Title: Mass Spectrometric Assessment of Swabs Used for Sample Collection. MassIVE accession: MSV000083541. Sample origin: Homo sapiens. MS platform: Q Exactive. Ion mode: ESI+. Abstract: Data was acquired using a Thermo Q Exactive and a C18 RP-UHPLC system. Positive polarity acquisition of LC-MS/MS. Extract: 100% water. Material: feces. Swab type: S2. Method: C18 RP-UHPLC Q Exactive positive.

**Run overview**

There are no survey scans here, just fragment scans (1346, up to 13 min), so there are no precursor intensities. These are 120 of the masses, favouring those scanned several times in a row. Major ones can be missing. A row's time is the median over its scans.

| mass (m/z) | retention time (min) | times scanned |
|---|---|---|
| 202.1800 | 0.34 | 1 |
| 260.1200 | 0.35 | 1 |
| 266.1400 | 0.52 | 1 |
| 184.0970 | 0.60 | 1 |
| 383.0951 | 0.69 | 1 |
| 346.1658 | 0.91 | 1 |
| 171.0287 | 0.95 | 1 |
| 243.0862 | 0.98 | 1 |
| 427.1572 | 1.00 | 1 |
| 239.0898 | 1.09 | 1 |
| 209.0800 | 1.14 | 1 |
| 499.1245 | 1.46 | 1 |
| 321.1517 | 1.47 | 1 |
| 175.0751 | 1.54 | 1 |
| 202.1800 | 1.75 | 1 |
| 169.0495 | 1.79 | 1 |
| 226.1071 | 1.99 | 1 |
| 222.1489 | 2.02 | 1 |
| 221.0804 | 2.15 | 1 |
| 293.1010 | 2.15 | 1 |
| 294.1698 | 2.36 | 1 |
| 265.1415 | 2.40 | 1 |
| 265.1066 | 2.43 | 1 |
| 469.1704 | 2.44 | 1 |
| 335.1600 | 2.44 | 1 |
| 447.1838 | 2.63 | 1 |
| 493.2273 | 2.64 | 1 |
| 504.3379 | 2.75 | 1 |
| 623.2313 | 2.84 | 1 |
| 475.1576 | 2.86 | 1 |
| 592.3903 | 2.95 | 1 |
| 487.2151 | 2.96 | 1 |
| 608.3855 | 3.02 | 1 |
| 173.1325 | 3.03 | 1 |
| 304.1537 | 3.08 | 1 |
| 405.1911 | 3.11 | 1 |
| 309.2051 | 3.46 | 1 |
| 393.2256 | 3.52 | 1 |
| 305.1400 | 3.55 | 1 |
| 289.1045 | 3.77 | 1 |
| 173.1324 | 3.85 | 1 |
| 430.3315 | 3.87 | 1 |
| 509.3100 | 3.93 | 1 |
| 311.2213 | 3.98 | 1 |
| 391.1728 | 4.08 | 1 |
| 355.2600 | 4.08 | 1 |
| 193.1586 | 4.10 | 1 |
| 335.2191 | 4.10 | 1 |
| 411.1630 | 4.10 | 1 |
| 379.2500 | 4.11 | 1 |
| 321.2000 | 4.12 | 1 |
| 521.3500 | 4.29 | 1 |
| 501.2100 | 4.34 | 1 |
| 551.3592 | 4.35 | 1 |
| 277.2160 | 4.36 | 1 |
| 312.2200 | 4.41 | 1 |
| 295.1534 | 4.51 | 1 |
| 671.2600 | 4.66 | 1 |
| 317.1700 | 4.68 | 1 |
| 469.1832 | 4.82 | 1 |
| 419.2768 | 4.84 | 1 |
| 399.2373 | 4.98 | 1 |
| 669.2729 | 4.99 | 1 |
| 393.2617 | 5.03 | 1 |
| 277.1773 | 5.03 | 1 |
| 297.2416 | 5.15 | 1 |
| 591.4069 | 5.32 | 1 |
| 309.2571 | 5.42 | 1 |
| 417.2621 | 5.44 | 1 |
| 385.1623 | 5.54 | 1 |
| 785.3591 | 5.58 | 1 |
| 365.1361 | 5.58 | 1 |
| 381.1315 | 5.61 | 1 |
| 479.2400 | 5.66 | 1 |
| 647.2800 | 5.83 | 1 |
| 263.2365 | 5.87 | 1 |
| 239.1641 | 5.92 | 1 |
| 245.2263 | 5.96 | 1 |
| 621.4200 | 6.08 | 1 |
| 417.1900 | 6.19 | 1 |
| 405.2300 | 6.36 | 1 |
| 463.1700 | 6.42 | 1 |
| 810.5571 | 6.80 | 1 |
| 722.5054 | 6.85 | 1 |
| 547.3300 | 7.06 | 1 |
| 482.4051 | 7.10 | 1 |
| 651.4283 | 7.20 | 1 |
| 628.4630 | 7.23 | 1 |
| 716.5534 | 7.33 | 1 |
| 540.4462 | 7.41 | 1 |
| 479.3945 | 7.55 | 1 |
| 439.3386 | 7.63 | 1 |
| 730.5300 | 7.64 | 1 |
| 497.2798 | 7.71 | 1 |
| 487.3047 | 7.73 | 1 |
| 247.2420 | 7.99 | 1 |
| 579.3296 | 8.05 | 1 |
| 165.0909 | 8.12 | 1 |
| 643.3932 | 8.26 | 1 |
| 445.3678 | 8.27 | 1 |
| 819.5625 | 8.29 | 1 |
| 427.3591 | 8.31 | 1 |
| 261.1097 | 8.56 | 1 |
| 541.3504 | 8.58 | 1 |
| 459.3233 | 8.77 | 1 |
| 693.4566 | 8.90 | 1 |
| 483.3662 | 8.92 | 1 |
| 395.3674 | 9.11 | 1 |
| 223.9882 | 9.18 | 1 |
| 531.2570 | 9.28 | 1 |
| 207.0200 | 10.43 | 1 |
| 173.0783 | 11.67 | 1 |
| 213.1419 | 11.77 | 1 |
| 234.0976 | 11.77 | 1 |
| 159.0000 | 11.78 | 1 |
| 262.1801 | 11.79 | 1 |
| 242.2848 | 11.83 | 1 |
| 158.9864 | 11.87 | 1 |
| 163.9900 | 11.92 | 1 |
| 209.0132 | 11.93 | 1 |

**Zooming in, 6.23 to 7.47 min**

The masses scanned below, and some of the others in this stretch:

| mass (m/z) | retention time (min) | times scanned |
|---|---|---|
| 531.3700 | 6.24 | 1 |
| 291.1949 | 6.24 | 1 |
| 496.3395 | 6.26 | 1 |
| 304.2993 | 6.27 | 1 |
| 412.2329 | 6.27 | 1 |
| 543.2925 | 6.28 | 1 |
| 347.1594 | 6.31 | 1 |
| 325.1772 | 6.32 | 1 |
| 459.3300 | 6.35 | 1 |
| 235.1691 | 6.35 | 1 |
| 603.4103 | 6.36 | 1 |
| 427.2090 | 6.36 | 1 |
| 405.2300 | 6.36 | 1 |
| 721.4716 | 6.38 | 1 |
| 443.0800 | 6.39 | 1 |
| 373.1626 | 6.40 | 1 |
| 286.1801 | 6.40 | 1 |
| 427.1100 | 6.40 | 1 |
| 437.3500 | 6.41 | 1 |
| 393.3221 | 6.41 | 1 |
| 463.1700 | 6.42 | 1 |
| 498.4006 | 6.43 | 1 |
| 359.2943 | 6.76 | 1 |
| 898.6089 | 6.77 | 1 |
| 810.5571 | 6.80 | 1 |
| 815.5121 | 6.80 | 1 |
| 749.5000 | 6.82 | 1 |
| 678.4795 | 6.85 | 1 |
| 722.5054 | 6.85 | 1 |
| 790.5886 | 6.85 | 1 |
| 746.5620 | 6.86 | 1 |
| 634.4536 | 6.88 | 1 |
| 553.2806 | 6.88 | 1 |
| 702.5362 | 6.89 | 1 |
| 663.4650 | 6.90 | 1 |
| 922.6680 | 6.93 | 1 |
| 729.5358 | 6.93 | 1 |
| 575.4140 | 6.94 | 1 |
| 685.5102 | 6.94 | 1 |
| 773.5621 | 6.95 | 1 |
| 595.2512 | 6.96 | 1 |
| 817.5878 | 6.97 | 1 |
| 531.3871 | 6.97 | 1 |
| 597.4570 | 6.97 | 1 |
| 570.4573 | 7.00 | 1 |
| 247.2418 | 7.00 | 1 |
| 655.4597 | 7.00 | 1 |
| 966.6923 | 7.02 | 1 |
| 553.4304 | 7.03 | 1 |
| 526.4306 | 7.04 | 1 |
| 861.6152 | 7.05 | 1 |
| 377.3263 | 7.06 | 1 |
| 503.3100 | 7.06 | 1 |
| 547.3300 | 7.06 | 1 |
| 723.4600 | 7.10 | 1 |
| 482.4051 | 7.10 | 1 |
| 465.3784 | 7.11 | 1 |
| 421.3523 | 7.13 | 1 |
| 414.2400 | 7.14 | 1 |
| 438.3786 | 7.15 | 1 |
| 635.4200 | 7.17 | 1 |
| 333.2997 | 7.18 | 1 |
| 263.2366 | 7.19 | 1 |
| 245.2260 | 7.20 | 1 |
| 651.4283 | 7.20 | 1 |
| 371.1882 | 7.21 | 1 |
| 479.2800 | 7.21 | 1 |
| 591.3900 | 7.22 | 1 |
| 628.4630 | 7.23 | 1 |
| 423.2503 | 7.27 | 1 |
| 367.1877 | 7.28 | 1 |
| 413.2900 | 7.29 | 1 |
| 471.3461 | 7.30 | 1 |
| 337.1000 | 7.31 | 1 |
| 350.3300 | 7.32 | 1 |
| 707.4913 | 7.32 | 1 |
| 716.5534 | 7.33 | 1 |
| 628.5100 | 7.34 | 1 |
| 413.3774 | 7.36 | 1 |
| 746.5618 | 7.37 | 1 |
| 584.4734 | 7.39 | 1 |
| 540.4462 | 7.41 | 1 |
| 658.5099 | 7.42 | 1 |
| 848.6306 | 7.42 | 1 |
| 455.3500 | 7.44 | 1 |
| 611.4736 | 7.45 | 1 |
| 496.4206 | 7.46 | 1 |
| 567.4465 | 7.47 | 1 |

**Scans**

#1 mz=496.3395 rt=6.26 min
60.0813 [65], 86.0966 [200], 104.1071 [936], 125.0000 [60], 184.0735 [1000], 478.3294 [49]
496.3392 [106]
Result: LPC 16:0, C24H50NO7P, [M+H]+; lysophosphatidylcholine by its class-specific fragments. Branching and the place of the chain on the backbone are not determined.
Fragment ions:
  60.0813 C3H10N+
  86.0966 C5H12N+
  104.1071 C5H14NO+
  125.0000 C2H6O4P+
  184.0735 C5H15NO4P+
  478.3294 C24H49NO6P+ (loss of H2O)
  496.3392 C24H51NO7P+ (precursor)

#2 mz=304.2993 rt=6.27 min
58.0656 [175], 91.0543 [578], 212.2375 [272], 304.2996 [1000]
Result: [M]+ of C21H38N: Benzododecinium, CCCCCCCCCCCC[N+](C)(C)Cc1ccccc1, or an isomer much like it.
Fragment ions:
  58.0656 C3H8N+
  91.0543 C7H7+
  212.2375 C14H30N+ (loss of C7H8)
  304.2996 C21H38N+ (precursor)

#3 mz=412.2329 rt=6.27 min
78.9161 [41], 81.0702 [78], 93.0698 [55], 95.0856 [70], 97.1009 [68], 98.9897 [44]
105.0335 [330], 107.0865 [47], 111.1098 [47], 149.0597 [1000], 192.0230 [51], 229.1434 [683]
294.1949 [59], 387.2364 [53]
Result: Ion C21H34NO7+, likely [M+NH4]+ of C21H30O7; structure open.
Fragment ions:
  81.0702 C6H9+
  93.0698 C7H9+
  95.0856 C7H11+
  97.1009 C7H13+
  105.0335 C7H5O+
  107.0865 C8H11+
  149.0597 C9H9O2+
  229.1434 C12H21O4+
Chance of each structure for C21H30O7 [M+NH4]+:
  0.12 O=C(O)CCCCCCCCC(=O)OCCOCCOC(=O)c1ccccc1 (in silico)
  0.88 something else

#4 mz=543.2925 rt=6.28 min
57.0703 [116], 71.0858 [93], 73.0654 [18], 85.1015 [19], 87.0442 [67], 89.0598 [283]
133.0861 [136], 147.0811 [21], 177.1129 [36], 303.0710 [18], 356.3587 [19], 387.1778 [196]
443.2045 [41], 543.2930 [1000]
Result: Best ion formula, uncertain: C29H44NaO8+.
Fragment ions:
  57.0703 C4H9+
  71.0858 C5H11+
  73.0654 C4H9O+
  85.1015 C6H13+
  87.0442 C4H7O2+
  147.0811 C10H11O+
  387.1778 C20H28NaO6+
  443.2045 C23H32NaO7+
  543.2930 C29H44NaO8+ (precursor)

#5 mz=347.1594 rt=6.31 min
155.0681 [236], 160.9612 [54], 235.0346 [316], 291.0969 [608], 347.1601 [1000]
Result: Ion C14H29NaO6P+, likely [M+Na]+ of C14H29O6P; structure open.
Fragment ions:
  155.0681 C6H12NaO3+
  160.9612 C2H3NaO5P+
  235.0346 C6H13NaO6P+
  291.0969 C10H21NaO6P+ (loss of C4H8)
  347.1601 C14H29NaO6P+ (precursor)
Chance of each structure for C14H29O6P [M+Na]+:
  0.17 CCCCOC(=O)COP(=O)(OCCCC)OCCCC (in silico)
  0.83 something else

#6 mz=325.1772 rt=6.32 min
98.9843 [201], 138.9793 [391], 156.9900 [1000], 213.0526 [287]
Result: Comes out with scan 5, and together they fit one molecule, C14H29O6P, as [M+Na]+ there and [M+H]+ here. The ion is then C14H30O6P+.
Fragment ions:
  98.9843 H4O4P+
  138.9793 C2H4O5P+
  156.9900 C2H6O6P+
  213.0526 C6H14O6P+

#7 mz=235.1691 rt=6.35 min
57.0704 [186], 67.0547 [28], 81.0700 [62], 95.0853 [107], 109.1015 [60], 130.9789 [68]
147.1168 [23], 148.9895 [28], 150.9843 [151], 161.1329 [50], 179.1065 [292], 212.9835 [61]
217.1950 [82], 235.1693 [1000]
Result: The ion is C15H23O2+.
Fragment ions:
  57.0704 C4H9+
  67.0547 C5H7+
  81.0700 C6H9+
  95.0853 C7H11+
  109.1015 C8H13+
  147.1168 C11H15+ (loss of C4H8O2)
  161.1329 C12H17+ (loss of C3H6O2)
  179.1065 C11H15O2+ (loss of C4H8)
  235.1693 C15H23O2+ (precursor)
Chance of each structure for C15H22O2 [M+H]+:
  0.10 3,5-Ditert-butyl-4-hydroxybenzaldehyde, CC(C)(C)c1cc(C=O)cc(C(C)(C)C)c1O
  0.05 3,5-Di-tert-butylsalicylaldehyde, CC(C)(C)c1cc(C=O)c(O)c(C(C)(C)C)c1
  0.85 something else

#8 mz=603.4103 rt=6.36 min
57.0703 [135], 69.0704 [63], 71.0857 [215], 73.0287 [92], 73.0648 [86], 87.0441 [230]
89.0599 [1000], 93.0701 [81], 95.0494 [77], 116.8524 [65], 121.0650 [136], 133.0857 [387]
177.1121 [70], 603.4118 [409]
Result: Ion C30H60NaO10+, likely [M+Na]+ of C30H60O10; structure open.
Fragment ions:
  57.0703 C4H9+
  69.0704 C5H9+
  71.0857 C5H11+
  73.0287 C3H5O2+
  73.0648 C4H9O+
  87.0441 C4H7O2+
  89.0599 C4H9O2+
  93.0701 C7H9+
  95.0494 C6H7O+
  121.0650 C8H9O+
  133.0857 C6H13O3+
  177.1121 C8H17O4+
  603.4118 C30H60NaO10+ (precursor)

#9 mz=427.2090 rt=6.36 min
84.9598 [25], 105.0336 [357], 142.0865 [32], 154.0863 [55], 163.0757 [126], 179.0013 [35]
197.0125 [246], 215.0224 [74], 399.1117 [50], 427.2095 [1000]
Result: Best ion formula, uncertain: C23H32NaO6+.
Fragment ions:
  105.0336 C7H5O+
  163.0757 C10H11O2+
  427.2095 C23H32NaO6+ (precursor)

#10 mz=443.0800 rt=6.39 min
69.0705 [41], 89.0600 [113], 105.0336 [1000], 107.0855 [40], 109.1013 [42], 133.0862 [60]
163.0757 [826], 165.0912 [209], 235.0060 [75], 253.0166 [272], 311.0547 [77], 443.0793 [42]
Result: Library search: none. Formula: undetermined. By mass alone: 133.0862 C6H13O3+, 89.0600 C4H9O2+.

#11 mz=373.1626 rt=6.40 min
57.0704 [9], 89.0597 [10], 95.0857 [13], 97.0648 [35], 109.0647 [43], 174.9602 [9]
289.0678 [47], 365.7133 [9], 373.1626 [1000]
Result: Best ion formula, uncertain: C19H26NaO6+.
Fragment ions:
  57.0704 C4H9+
  89.0597 C4H9O2+
  95.0857 C7H11+
  97.0648 C6H9O+
  109.0647 C7H9O+
  289.0678 C13H14NaO6+ (loss of C6H12)
  373.1626 C19H26NaO6+ (precursor)

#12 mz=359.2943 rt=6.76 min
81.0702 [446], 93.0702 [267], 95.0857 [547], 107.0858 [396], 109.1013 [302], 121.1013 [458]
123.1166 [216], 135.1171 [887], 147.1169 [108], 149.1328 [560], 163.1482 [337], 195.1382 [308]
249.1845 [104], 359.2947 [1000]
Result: [M+H-H2O]+, C24H40O3, CC(CCC(=O)O)C1CCC2C3CCC4CC(O)CCC4(C)C3CCC12C, Lithocholic acid [level 2] A positional isomer or stereoisomer could give the same spectrum.
Fragment ions:
  81.0702 C6H9+
  93.0702 C7H9+
  95.0857 C7H11+
  107.0858 C8H11+
  109.1013 C8H13+
  121.1013 C9H13+
  123.1166 C9H15+
  135.1171 C10H15+
  147.1169 C11H15+
  149.1328 C11H17+
  163.1482 C12H19+
  195.1382 C12H19O2+
  249.1845 C16H25O2+
  359.2947 C24H39O2+ (precursor)

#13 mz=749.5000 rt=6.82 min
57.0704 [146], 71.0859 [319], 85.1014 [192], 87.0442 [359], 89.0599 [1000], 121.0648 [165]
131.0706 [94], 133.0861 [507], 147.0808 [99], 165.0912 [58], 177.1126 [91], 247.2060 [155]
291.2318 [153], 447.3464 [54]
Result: Tentatively CCCCCCCCCc1ccc(OCCOCCOCCOCCOCCOCCOCCOCCOCCOCCOCCOCCO)cc1 or a related isomer (C39H72O13, [M+H]+).
Fragment ions:
  57.0704 C4H9+
  71.0859 C5H11+
  85.1014 C6H13+
  87.0442 C4H7O2+
  89.0599 C4H9O2+
  121.0648 C8H9O+
  131.0706 C6H11O3+
  133.0861 C6H13O3+
  147.0808 C10H11O+
  165.0912 C10H13O2+
  177.1126 C8H17O4+
  247.2060 C17H27O+
  291.2318 C19H31O2+
Chance of each structure for C39H72O13 [M+H]+:
  0.38 CCCCCCCCCc1ccc(OCCOCCOCCOCCOCCOCCOCCOCCOCCOCCOCCOCCO)cc1
  0.62 something else

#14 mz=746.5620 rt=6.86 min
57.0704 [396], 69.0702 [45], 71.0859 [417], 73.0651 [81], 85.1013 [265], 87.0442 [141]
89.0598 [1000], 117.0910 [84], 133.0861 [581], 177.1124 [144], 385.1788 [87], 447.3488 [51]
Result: Ion C37H80NO13+, likely [M+NH4]+ of C37H76O13; structure open. Class: Organooxygen compounds.
Fragment ions:
  57.0704 C4H9+
  69.0702 C5H9+
  71.0859 C5H11+
  73.0651 C4H9O+
  85.1013 C6H13+
  87.0442 C4H7O2+
  89.0598 C4H9O2+
  117.0910 C6H13O2+
  133.0861 C6H13O3+
  177.1124 C8H17O4+

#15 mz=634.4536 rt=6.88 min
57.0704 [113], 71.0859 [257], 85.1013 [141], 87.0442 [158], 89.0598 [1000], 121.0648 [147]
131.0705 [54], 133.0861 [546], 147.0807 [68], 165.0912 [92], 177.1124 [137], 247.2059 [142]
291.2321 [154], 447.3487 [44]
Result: Nonoxynol-9, C33H60O10, [M+NH4]+, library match (level 2). SMILES CCCCCCCCCc1ccc(OCCOCCOCCOCCOCCOCCOCCOCCOCCO)cc1.
Fragment ions:
  57.0704 C4H9+ (*CCCC)
  71.0859 C5H11+ (*CCCCC)
  85.1013 C6H13+ (*CCCCCC)
  87.0442 C4H7O2+
  89.0598 C4H9O2+ (*CCOCCO)
  121.0648 C8H9O+
  131.0705 C6H11O3+
  133.0861 C6H13O3+ (*CCOCCOCCO)
  147.0807 C10H11O+
  165.0912 C10H13O2+
  177.1124 C8H17O4+ (*CCOCCOCCOCCO)
  247.2059 C17H27O+ (*CCOc1ccc(CCCCCCCCC)cc1)
  291.2321 C19H31O2+ (*CCOCCOc1ccc(CCCCCCCCC)cc1)

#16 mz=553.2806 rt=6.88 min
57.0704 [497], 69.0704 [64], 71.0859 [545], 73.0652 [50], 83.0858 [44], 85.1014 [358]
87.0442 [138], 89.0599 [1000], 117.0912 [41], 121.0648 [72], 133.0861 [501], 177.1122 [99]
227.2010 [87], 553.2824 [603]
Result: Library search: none. Tentative formulas, best first: C32H41O8+, score 0.36. By mass alone: 133.0861 C6H13O3+, 121.0648 C8H9O+, 89.0599 C4H9O2+, 87.0442 C4H7O2+, 85.1014 C6H13+, 71.0859 C5H11+, 69.0704 C5H9+, 57.0704 C4H9+. Commonly read as 133.0861 (polyethylene glycol unit), 89.0599 (polyethylene glycol unit), though other structures fit.

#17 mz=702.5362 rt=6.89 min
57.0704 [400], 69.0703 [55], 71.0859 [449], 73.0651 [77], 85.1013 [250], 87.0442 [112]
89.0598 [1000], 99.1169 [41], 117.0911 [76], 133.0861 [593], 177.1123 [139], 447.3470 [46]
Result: Ion C35H76NO12+, likely [M+NH4]+ of C35H72O12; structure open.
Fragment ions:
  57.0704 C4H9+
  69.0703 C5H9+
  71.0859 C5H11+
  73.0651 C4H9O+
  85.1013 C6H13+
  87.0442 C4H7O2+
  89.0598 C4H9O2+
  99.1169 C7H15+
  117.0911 C6H13O2+
  133.0861 C6H13O3+
  177.1123 C8H17O4+

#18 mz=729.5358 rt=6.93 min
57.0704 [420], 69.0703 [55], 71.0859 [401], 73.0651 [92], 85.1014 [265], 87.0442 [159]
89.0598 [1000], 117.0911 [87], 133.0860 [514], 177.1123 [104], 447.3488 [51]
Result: Appears at about the same time as scan 14, and the two masses fit one molecule, C37H76O13, as [M+NH4]+ there and [M+H]+ here. That would make the ion C37H77O13+.
Fragment ions:
  57.0704 C4H9+
  69.0703 C5H9+
  71.0859 C5H11+
  73.0651 C4H9O+
  85.1014 C6H13+
  87.0442 C4H7O2+
  89.0598 C4H9O2+
  117.0911 C6H13O2+
  133.0860 C6H13O3+
  177.1123 C8H17O4+

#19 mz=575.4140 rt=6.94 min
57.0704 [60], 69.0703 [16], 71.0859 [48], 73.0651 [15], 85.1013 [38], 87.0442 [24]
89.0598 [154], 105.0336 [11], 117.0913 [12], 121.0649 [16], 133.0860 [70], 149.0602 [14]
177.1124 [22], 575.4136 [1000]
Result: Tentatively CCCCCCCCCCCCCOCCOCCOCCOCCOCCOCCOCCOCCO or a related isomer (C29H60O9, [M+Na]+). Class: Organooxygen compounds. Another ion of the same compound would help confirm this.
Fragment ions:
  57.0704 C4H9+
  69.0703 C5H9+
  71.0859 C5H11+
  73.0651 C4H9O+
  85.1013 C6H13+
  87.0442 C4H7O2+
  89.0598 C4H9O2+
  105.0336 C7H5O+
  117.0913 C6H13O2+
  121.0649 C8H9O+
  133.0860 C6H13O3+
  149.0602 C9H9O2+
  177.1124 C8H17O4+
  575.4136 C29H60NaO9+ (precursor)

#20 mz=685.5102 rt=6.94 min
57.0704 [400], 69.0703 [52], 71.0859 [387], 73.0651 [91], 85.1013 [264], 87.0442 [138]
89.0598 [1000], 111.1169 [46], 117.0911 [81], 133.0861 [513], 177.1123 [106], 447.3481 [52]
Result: Appears at about the same time as scan 17, and together they fit one molecule, C35H72O12, as [M+NH4]+ there and [M+H]+ here. So this ion is probably C35H73O12+.
Fragment ions:
  57.0704 C4H9+
  69.0703 C5H9+
  71.0859 C5H11+
  73.0651 C4H9O+
  85.1013 C6H13+
  87.0442 C4H7O2+
  89.0598 C4H9O2+
  111.1169 C8H15+
  117.0911 C6H13O2+
  133.0861 C6H13O3+
  177.1123 C8H17O4+

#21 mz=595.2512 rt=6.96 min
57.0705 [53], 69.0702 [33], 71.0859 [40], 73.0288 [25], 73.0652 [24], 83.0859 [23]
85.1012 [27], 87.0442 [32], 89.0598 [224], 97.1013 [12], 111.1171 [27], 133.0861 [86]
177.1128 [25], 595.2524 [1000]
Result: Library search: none. Tentative formulas, best first: C26H44O13P+, score 0.22; C33H39O10+, score 0.14; C31H40NaO10+, score 0.13. By mass alone: 133.0861 C6H13O3+, 111.1171 C8H15+, 97.1013 C7H13+, 89.0598 C4H9O2+, 87.0442 C4H7O2+, 85.1012 C6H13+, 83.0859 C6H11+, 73.0652 C4H9O+, 73.0288 C3H5O2+, 71.0859 C5H11+, 69.0702 C5H9+, 57.0705 C4H9+. Commonly read as 133.0861 (polyethylene glycol unit), 89.0598 (polyethylene glycol unit), though other structures fit.

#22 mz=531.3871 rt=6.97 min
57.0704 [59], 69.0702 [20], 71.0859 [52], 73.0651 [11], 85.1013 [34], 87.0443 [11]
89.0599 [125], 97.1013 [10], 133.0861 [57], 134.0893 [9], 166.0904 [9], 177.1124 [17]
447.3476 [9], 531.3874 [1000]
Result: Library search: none. Formula: undetermined. By mass alone: 133.0861 C6H13O3+, 97.1013 C7H13+, 89.0599 C4H9O2+, 87.0443 C4H7O2+, 85.1013 C6H13+, 73.0651 C4H9O+, 71.0859 C5H11+, 69.0702 C5H9+, 57.0704 C4H9+. Commonly read as 133.0861 (polyethylene glycol unit), 89.0599 (polyethylene glycol unit), though other structures fit.

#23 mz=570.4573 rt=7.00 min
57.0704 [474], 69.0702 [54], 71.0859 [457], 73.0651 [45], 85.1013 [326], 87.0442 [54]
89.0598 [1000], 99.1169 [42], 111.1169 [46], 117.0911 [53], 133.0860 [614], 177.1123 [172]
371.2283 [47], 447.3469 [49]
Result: Elutes with scan 19, and the two masses fit one molecule, C29H60O9, as [M+Na]+ there and [M+NH4]+ here. Tentatively CCCCCCCCCCCCCOCCOCCOCCOCCOCCOCCOCCOCCO or a related isomer (C29H60O9, [M+NH4]+).
Fragment ions:
  57.0704 C4H9+
  69.0702 C5H9+
  71.0859 C5H11+
  73.0651 C4H9O+
  85.1013 C6H13+
  87.0442 C4H7O2+
  89.0598 C4H9O2+
  99.1169 C7H15+
  111.1169 C8H15+
  117.0911 C6H13O2+
  133.0860 C6H13O3+
  177.1123 C8H17O4+
  371.2283 C16H35O9+
Chance of each structure for C29H60O9 [M+NH4]+:
  0.24 CCCCCCCCCCCCCOCCOCCOCCOCCOCCOCCOCCOCCO
  0.10 CC(C)CCCCCCCCCCOCCOCCOCCOCCOCCOCCOCCOCCO
  0.66 something else

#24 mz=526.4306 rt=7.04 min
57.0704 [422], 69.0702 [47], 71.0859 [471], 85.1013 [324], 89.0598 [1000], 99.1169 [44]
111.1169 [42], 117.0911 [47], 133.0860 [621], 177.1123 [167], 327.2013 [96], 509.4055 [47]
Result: Tentatively CCCCCCCCCCCCCOCCOCCOCCOCCOCCOCCOCCO or a related isomer (C27H56O8, [M+NH4]+).
Fragment ions:
  57.0704 C4H9+
  69.0702 C5H9+
  71.0859 C5H11+
  85.1013 C6H13+
  99.1169 C7H15+
  111.1169 C8H15+
  117.0911 C6H13O2+
  327.2013 C14H31O8+
  509.4055 C27H57O8+ (loss of NH3)
Chance of each structure for C27H56O8 [M+NH4]+:
  0.40 CCCCCCCCCCCCCOCCOCCOCCOCCOCCOCCOCCO
  0.04 CC(C)CCCCCCCCCCOCCOCCOCCOCCOCCOCCOCCO
  0.56 something else

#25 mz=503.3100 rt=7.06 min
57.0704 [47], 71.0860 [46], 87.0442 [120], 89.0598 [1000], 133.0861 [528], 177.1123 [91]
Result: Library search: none. Formula: undetermined. By mass alone: 133.0861 C6H13O3+, 89.0598 C4H9O2+, 87.0442 C4H7O2+. Commonly read as 133.0861 (polyethylene glycol unit), 89.0598 (polyethylene glycol unit), though other structures fit.

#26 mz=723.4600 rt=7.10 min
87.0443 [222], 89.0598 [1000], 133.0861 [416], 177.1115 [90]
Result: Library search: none. Formula: undetermined. By mass alone: 133.0861 C6H13O3+, 89.0598 C4H9O2+, 87.0443 C4H7O2+. Commonly read as 133.0861 (polyethylene glycol unit), 89.0598 (polyethylene glycol unit), though other structures fit.

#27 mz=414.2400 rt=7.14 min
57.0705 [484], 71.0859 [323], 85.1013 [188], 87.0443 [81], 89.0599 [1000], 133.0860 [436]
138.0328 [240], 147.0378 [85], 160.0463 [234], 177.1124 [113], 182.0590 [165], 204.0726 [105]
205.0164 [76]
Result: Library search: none. Formula: undetermined. By mass alone: 133.0860 C6H13O3+, 89.0599 C4H9O2+, 87.0443 C4H7O2+, 85.1013 C6H13+, 71.0859 C5H11+, 57.0705 C4H9+. Commonly read as 133.0860 (polyethylene glycol unit), 89.0599 (polyethylene glycol unit), though other structures fit.

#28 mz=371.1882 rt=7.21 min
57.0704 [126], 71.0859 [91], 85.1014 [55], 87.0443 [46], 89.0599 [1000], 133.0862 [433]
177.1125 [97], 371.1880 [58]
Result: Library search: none. Tentative formulas, best first: C19H31O5S+, score 0.42. By mass alone: 133.0862 C6H13O3+, 89.0599 C4H9O2+, 85.1014 C6H13+, 71.0859 C5H11+, 57.0704 C4H9+. Commonly read as 133.0862 (polyethylene glycol unit), 89.0599 (polyethylene glycol unit), though other structures fit.

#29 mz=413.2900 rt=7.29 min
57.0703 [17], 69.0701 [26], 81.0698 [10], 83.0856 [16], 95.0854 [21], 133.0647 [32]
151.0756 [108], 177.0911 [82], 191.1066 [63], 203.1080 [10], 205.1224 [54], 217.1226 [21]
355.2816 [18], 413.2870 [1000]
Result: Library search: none. Tentative formulas, best first: C23H41O6+, score 0.85. The first would be C23H40O6 as [M+H]+. If C23H41O6+: fragments: 217.1226 C14H17O2+, 205.1224 C13H17O2+, 191.1066 C12H15O2+, 177.0911 C11H13O2+, 151.0756 C9H11O2+, 133.0647 C9H9O+, 95.0854 C7H11+, 83.0856 C6H11+, 81.0698 C6H9+, 69.0701 C5H9+, 57.0703 C4H9+.

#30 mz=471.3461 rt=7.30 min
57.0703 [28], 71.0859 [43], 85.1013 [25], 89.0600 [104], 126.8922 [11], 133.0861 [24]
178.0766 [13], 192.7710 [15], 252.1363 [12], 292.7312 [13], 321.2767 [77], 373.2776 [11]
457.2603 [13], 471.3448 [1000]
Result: Best ion formula, uncertain: C30H47O4+. The call may need more than this one scan.
Fragment ions:
  57.0703 C4H9+
  71.0859 C5H11+
  85.1013 C6H13+
  252.1363 C14H20O4+•
  471.3448 C30H47O4+ (precursor)
Chance of each structure for C30H46O4 [M+H]+:
  0.32 enoxolone, CC1(C(=O)O)CCC2(C)CCC3(C)C(=CC(=O)C4C5(C)CCC(O)C(C)(C)C5CCC43C)C2C1
  0.03 Obtusilin, CC1CCC2(C(=O)O)CCC3(C)C(=CC(=O)C4C5(C)CCC(O)C(C)(C)C5CCC43C)C2C1C
  0.65 something else

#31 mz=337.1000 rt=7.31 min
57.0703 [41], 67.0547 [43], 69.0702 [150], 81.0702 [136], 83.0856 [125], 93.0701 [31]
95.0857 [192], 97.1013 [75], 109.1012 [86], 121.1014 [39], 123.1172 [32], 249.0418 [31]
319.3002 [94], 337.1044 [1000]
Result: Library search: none. Tentative formulas, best first: C19H17N2O2S+, score 0.58. The first would be C19H16N2O2S as [M+H]+. If C19H17N2O2S+: assigned ions: 95.0857 C7H11+, 93.0701 C7H9+, 81.0702 C6H9+, 69.0702 C5H9+, 67.0547 C5H7+, 57.0703 C4H9+.

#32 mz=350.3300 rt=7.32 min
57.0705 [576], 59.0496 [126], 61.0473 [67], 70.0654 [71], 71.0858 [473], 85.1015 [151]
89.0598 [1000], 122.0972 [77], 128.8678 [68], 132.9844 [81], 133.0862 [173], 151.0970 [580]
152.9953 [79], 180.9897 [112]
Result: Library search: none. Formula: undetermined. By mass alone: 133.0862 C6H13O3+, 122.0972 C8H12N+, 89.0598 C4H9O2+, 85.1015 C6H13+, 71.0858 C5H11+, 70.0654 C4H8N+, 59.0496 C3H7O+, 57.0705 C4H9+. Commonly read as 133.0862 (polyethylene glycol unit), 89.0598 (polyethylene glycol unit), though other structures fit.

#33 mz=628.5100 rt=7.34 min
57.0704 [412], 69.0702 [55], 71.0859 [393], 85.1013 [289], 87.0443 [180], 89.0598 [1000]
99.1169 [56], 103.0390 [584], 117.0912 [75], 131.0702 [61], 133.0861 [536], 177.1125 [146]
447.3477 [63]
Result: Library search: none. Formula: undetermined. By mass alone: 133.0861 C6H13O3+, 117.0912 C6H13O2+, 103.0390 C4H7O3+, 99.1169 C7H15+, 89.0598 C4H9O2+, 87.0443 C4H7O2+, 85.1013 C6H13+, 71.0859 C5H11+, 69.0702 C5H9+, 57.0704 C4H9+. Commonly read as 133.0861 (polyethylene glycol unit), 89.0598 (polyethylene glycol unit), though other structures fit.

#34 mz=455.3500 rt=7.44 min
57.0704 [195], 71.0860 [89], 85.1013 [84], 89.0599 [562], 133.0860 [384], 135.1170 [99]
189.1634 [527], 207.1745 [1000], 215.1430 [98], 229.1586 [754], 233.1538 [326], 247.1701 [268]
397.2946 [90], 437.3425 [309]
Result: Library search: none. Formula: undetermined. By mass alone: 135.1170 C10H15+, 133.0860 C6H13O3+, 89.0599 C4H9O2+, 85.1013 C6H13+, 71.0860 C5H11+, 57.0704 C4H9+. Commonly read as 133.0860 (polyethylene glycol unit), 89.0599 (polyethylene glycol unit), though other structures fit.

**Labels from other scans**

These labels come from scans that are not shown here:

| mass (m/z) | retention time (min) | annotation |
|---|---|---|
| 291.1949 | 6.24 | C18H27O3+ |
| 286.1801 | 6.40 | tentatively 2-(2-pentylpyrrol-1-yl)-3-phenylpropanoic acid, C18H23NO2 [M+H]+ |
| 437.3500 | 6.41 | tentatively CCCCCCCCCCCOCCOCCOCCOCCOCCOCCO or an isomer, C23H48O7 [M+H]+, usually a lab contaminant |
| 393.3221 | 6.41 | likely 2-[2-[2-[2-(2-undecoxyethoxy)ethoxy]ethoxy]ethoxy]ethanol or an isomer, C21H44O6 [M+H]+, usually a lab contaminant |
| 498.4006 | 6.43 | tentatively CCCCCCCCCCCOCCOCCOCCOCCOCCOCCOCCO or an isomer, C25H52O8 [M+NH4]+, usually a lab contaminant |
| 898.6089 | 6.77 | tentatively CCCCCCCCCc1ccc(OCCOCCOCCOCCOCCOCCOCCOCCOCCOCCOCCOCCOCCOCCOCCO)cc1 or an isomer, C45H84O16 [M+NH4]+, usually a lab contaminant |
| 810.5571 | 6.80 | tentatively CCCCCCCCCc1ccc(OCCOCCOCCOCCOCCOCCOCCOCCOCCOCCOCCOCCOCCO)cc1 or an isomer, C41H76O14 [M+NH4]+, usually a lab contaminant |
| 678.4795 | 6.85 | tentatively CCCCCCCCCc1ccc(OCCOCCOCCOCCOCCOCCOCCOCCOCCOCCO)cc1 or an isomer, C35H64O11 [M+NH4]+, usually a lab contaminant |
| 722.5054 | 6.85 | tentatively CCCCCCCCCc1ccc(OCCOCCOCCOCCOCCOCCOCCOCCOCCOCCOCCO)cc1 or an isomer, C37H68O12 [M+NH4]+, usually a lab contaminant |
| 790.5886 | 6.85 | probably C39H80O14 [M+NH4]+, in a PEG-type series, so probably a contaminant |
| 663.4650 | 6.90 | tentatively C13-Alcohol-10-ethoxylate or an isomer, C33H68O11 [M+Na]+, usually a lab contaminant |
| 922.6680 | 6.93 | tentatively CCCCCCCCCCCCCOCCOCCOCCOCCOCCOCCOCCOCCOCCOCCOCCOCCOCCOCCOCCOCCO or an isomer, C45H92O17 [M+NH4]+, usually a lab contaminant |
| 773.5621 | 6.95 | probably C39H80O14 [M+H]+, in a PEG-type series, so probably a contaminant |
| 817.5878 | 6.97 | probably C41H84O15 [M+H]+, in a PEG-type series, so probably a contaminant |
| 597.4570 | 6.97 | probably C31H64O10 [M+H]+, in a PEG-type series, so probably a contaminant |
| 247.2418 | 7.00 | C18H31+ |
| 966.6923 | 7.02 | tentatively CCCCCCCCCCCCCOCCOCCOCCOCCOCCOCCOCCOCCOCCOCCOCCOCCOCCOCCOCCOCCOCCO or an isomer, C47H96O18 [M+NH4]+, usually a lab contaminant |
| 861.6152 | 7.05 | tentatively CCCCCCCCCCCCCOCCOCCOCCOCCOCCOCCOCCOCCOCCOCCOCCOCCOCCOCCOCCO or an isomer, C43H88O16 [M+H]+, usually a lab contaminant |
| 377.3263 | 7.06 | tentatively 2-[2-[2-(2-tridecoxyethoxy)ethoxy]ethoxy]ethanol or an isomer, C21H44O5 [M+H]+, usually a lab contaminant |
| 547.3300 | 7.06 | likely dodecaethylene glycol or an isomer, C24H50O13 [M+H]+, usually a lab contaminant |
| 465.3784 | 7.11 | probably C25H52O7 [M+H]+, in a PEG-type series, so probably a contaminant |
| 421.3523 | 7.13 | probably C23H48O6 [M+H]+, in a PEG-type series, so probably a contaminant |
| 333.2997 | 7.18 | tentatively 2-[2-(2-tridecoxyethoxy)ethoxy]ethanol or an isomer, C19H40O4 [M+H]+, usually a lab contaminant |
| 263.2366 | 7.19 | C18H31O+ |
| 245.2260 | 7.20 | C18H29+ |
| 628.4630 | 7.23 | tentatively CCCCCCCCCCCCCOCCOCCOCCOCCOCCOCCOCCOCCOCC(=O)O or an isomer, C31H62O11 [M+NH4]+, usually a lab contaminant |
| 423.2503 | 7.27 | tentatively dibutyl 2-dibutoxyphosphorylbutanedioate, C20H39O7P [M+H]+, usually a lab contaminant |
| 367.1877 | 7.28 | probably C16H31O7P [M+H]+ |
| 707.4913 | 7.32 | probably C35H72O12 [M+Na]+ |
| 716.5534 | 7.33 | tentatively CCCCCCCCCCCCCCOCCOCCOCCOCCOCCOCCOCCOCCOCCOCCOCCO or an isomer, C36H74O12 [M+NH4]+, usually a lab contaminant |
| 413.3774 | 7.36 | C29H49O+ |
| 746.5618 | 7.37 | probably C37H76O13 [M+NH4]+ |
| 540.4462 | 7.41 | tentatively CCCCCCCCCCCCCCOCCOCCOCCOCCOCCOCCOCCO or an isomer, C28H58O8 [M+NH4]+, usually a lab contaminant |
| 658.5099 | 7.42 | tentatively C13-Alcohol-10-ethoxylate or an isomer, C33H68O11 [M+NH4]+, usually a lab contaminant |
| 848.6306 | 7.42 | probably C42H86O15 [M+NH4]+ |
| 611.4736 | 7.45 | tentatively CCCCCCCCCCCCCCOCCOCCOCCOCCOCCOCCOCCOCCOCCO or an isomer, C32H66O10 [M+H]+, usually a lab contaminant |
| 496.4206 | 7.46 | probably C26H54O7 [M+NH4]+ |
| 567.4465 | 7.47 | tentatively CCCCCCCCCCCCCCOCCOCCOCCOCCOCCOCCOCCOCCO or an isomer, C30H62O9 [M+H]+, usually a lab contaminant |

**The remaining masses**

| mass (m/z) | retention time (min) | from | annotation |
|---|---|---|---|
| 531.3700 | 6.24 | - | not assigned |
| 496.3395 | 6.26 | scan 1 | LPC 16:0, C24H50NO7P [M+H]+ |
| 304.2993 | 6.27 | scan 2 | Benzododecinium or an isomer, C21H38N [M]+, usually a lab contaminant |
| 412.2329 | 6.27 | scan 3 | probably C21H30O7 [M+NH4]+ |
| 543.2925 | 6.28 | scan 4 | tentatively C29H44NaO8+ |
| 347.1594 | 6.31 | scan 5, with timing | probably [M+Na]+ of the molecule that gives 325.1772 (C14H29O6P) |
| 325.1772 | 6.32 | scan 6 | probably C14H29O6P [M+H]+ |
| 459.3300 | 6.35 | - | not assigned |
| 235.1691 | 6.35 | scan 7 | C15H23O2+ |
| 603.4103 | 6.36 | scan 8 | probably C30H60O10 [M+Na]+ |
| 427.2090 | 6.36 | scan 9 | tentatively C23H32NaO6+ |
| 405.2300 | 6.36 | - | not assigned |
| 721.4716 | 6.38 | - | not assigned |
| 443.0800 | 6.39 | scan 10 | not assigned |
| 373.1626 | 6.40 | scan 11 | tentatively C19H26NaO6+ |
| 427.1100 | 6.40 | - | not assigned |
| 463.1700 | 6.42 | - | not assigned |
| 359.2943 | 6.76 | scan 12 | putatively Lithocholic acid, C24H40O3 [M+H-H2O]+ |
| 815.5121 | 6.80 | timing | probably [M+Na]+ of the molecule that gives 810.5571 (C41H76O14), usually a lab contaminant |
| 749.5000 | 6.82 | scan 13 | tentatively CCCCCCCCCc1ccc(OCCOCCOCCOCCOCCOCCOCCOCCOCCOCCOCCOCCO)cc1 or an isomer, C39H72O13 [M+H]+, usually a lab contaminant |
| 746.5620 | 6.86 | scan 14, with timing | probably [M+NH4]+ of the molecule that gives 729.5358 (C37H76O13), in a PEG-type series, so probably a contaminant |
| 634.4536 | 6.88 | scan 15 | putatively Nonoxynol-9, C33H60O10 [M+NH4]+, usually a lab contaminant |
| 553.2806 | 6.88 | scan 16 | not assigned |
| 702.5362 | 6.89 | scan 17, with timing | probably [M+NH4]+ of the molecule that gives 685.5102 (C35H72O12), in a PEG-type series, so probably a contaminant |
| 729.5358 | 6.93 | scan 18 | probably C37H76O13 [M+H]+, in a PEG-type series, so probably a contaminant |
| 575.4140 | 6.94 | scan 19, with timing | probably [M+Na]+ of the molecule that gives 570.4573 (tentatively CCCCCCCCCCCCCOCCOCCOCCOCCOCCOCCOCCOCCO or an isomer), usually a lab contaminant |
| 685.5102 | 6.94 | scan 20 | probably C35H72O12 [M+H]+, in a PEG-type series, so probably a contaminant |
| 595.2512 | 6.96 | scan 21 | not assigned |
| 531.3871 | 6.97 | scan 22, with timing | probably [M+Na]+ of the molecule that gives 526.4306 (tentatively CCCCCCCCCCCCCOCCOCCOCCOCCOCCOCCOCCO or an isomer), usually a lab contaminant |
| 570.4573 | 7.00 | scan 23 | tentatively CCCCCCCCCCCCCOCCOCCOCCOCCOCCOCCOCCOCCO or an isomer, C29H60O9 [M+NH4]+, usually a lab contaminant |
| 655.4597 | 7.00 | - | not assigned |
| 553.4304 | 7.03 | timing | probably [M+H]+ of the molecule that gives 570.4573 (tentatively CCCCCCCCCCCCCOCCOCCOCCOCCOCCOCCOCCOCCO or an isomer), usually a lab contaminant |
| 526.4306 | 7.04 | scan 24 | tentatively CCCCCCCCCCCCCOCCOCCOCCOCCOCCOCCOCCO or an isomer, C27H56O8 [M+NH4]+, usually a lab contaminant |
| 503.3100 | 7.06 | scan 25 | not assigned |
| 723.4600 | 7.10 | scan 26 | not assigned |
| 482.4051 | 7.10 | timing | probably [M+NH4]+ of the molecule that gives 465.3784 (C25H52O7), in a PEG-type series, so probably a contaminant |
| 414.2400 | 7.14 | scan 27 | not assigned |
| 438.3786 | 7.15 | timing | probably [M+NH4]+ of the molecule that gives 421.3523 (C23H48O6), in a PEG-type series, so probably a contaminant |
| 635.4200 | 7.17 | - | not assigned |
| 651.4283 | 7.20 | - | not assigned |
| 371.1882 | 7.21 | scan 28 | not assigned |
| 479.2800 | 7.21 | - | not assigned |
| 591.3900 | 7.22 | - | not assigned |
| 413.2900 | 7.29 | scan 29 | not assigned |
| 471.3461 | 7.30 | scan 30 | tentatively C30H47O4+ |
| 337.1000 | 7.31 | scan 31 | not assigned |
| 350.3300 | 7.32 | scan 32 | not assigned |
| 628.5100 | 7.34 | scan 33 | not assigned |
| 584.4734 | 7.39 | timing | probably [M+NH4]+ of the molecule that gives 567.4465 (tentatively CCCCCCCCCCCCCCOCCOCCOCCOCCOCCOCCOCCOCCO or an isomer), usually a lab contaminant |
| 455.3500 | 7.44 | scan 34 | not assigned |

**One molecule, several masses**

- At 6.32 min, 2 masses probably come from one molecule, C14H29O6P: 325.1772 [M+H]+ and 347.1594 [M+Na]+.
- At 6.80 min, 2 masses probably come from one molecule, tentatively CCCCCCCCCc1ccc(OCCOCCOCCOCCOCCOCCOCCOCCOCCOCCOCCOCCOCCO)cc1 or an isomer (C41H76O14), usually a lab contaminant: 810.5571 [M+NH4]+ and 815.5121 [M+Na]+.
- At 6.93 min, 2 masses probably come from one molecule, C37H76O13, in a PEG-type series, so probably a contaminant: 729.5358 [M+H]+ and 746.5620 [M+NH4]+.
- At 6.94 min, 2 masses probably come from one molecule, C35H72O12, in a PEG-type series, so probably a contaminant: 685.5102 [M+H]+ and 702.5362 [M+NH4]+.
- At 7.00 min, 3 masses probably come from one molecule, tentatively CCCCCCCCCCCCCOCCOCCOCCOCCOCCOCCOCCOCCO or an isomer (C29H60O9), usually a lab contaminant: 570.4573 [M+NH4]+, 553.4304 [M+H]+ and 575.4140 [M+Na]+.
- At 7.04 min, 2 masses probably come from one molecule, tentatively CCCCCCCCCCCCCOCCOCCOCCOCCOCCOCCOCCO or an isomer (C27H56O8), usually a lab contaminant: 526.4306 [M+NH4]+ and 531.3871 [M+Na]+.
- At 7.11 min, 2 masses probably come from one molecule, C25H52O7, in a PEG-type series, so probably a contaminant: 465.3784 [M+H]+ and 482.4051 [M+NH4]+.
- At 7.13 min, 2 masses probably come from one molecule, C23H48O6, in a PEG-type series, so probably a contaminant: 421.3523 [M+H]+ and 438.3786 [M+NH4]+.
- At 7.47 min, 2 masses probably come from one molecule, tentatively CCCCCCCCCCCCCCOCCOCCOCCOCCOCCOCCOCCOCCO or an isomer (C30H62O9), usually a lab contaminant: 567.4465 [M+H]+ and 584.4734 [M+NH4]+.